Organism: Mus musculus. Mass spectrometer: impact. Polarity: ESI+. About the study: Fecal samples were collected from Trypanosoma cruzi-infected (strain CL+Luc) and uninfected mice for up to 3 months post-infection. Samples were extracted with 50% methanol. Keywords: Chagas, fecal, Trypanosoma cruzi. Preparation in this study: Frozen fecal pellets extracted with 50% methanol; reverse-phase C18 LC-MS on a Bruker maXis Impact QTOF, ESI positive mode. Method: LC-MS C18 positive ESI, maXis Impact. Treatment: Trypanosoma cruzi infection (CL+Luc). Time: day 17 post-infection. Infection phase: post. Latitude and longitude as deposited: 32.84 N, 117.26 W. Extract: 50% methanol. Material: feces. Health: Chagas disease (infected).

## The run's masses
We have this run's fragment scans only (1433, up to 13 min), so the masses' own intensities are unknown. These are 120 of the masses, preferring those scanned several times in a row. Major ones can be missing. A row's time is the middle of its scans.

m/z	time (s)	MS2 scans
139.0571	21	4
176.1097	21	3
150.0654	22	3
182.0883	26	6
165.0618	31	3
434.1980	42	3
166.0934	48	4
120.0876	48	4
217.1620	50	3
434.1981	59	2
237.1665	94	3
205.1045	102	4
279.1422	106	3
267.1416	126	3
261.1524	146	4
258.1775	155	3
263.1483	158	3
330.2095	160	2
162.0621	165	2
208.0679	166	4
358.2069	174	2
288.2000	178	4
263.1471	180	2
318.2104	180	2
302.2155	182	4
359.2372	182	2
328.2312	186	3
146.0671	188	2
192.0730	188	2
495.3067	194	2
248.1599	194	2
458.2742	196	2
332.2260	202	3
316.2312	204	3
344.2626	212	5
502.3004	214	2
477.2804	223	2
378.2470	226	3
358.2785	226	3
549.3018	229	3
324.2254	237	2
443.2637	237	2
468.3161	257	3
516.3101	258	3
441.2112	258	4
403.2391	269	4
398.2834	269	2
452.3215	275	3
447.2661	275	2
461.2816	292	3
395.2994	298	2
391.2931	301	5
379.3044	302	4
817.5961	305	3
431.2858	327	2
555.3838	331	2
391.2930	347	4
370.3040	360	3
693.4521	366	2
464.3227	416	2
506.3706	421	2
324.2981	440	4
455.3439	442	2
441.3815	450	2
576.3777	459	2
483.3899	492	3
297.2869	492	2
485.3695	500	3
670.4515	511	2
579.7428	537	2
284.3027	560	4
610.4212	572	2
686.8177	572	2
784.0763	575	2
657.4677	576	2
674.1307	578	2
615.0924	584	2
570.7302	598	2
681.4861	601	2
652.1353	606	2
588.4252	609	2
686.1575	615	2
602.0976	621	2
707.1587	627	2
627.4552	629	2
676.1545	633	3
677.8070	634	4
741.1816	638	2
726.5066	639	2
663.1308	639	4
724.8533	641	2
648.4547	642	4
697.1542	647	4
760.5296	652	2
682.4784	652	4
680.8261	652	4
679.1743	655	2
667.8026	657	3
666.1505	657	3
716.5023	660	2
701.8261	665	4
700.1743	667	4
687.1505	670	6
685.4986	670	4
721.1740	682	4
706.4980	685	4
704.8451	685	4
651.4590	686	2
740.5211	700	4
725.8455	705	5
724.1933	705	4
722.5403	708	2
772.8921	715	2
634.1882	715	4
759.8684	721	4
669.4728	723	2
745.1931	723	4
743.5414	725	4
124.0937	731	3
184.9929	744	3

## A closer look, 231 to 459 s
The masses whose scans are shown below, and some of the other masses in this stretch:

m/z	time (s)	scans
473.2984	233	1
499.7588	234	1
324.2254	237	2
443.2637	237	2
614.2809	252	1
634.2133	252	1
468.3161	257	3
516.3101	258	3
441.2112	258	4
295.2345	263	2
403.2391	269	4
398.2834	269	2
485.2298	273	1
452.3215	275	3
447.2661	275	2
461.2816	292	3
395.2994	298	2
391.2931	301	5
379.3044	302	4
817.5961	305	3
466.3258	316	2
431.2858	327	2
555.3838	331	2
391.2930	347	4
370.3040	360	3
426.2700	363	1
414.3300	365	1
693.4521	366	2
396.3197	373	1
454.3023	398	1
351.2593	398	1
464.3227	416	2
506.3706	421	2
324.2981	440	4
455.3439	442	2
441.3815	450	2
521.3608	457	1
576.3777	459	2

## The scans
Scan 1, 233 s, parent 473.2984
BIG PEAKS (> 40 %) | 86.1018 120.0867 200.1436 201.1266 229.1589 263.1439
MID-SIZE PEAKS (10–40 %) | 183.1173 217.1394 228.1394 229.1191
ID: C22H41N4O7+; most likely C22H40N4O7 as [M+H]+. No structure assigned. A better scan would help confirm this. Confidence 0.85.
Peak assignments: 183.1173 = C14H15+ | 200.1436 = C14H18N+ | 228.1394 = C15H18NO+ | 229.1191 = C10H17N2O4+ | 229.1589 = C16H21O+

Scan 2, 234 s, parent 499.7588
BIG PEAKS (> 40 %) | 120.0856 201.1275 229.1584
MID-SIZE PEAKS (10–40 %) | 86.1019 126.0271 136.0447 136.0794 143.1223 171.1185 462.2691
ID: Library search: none. No formula scored well. By mass alone: 171.1185 C13H15+.

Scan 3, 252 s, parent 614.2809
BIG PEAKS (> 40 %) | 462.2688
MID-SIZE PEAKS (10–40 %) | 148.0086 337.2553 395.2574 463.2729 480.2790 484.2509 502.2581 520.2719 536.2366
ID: Best ion formula, uncertain: C33H41N3NaO7+. Another ion of the same compound would help confirm this. Confidence 0.62.
Peak assignments: 462.2688 = C29H36NO4+ | 536.2366 = C27H35N3NaO7+ (C6H6 lost)

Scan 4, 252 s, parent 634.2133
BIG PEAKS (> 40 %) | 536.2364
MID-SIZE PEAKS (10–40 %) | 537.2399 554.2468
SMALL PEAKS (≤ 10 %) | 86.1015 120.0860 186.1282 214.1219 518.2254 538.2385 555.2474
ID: Best ion formula, uncertain: C26H45KNO10S2+. Another ion of the same compound would help confirm this. Confidence 0.52.

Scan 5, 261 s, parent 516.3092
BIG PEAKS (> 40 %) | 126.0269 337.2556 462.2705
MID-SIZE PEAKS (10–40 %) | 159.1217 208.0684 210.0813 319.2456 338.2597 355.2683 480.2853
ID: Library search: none. No formula scored well. Mass differences fit 2 H2O to 480.2853.

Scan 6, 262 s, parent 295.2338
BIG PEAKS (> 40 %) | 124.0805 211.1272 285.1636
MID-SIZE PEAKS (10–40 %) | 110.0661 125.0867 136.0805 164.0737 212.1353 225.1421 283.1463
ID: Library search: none. No formula scored well.

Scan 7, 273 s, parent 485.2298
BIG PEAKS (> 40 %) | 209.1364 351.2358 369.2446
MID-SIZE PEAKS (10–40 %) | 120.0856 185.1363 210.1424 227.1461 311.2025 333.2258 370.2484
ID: Best ion formula, uncertain: C24H38O8P+. Some main peaks are unassigned, so the spectrum may be mixed.

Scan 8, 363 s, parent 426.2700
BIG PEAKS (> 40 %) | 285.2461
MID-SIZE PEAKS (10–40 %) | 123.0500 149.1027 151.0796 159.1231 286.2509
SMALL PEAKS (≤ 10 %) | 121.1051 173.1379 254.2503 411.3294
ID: Best ion formula, uncertain: C26H36NO4+. A better scan would help confirm this.

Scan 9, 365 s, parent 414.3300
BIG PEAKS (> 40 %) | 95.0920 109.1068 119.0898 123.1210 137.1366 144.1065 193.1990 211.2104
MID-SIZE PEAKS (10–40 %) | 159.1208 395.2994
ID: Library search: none. No formula scored well.

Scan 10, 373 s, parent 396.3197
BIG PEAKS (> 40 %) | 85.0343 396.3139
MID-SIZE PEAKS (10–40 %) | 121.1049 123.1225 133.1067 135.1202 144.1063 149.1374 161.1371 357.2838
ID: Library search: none. No formula scored well.

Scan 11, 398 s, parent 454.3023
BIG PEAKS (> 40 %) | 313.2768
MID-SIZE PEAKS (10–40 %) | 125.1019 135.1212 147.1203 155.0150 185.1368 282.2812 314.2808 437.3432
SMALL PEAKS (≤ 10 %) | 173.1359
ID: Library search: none. Formula candidates: C25H44NO4S+ 0.17.

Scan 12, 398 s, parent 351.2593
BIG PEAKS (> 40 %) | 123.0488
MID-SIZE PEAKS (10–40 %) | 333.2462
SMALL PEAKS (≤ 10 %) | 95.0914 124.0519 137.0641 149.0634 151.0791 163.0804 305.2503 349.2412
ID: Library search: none. Formula candidates: C18H39O4S+ 0.12.

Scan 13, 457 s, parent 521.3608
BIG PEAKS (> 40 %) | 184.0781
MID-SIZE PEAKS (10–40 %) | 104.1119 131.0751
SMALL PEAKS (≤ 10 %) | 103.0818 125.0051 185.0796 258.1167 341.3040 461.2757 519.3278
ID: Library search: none. Formula candidates: C29H49N2O6+ 0.11.

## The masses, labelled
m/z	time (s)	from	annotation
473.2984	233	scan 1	probably C22H40N4O7 [M+H]+
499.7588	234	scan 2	unassigned
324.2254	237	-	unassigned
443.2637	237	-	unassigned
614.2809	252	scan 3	tentatively C33H41N3NaO7+
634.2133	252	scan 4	tentatively C26H45KNO10S2+
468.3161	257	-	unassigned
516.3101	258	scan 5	unassigned
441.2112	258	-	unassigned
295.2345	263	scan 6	unassigned
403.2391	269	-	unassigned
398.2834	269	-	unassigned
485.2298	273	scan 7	tentatively C24H38O8P+ (the spectrum may be mixed)
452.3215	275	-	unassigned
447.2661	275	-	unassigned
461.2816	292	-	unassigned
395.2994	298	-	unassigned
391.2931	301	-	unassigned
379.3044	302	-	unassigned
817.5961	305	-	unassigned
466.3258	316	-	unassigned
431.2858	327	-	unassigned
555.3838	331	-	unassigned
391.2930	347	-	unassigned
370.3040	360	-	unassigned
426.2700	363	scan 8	tentatively C26H36NO4+
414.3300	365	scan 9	unassigned
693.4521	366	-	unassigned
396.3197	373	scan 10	unassigned
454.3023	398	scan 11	unassigned
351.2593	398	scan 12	unassigned
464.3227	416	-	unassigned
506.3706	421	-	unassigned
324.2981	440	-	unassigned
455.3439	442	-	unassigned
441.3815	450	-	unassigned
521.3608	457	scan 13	unassigned
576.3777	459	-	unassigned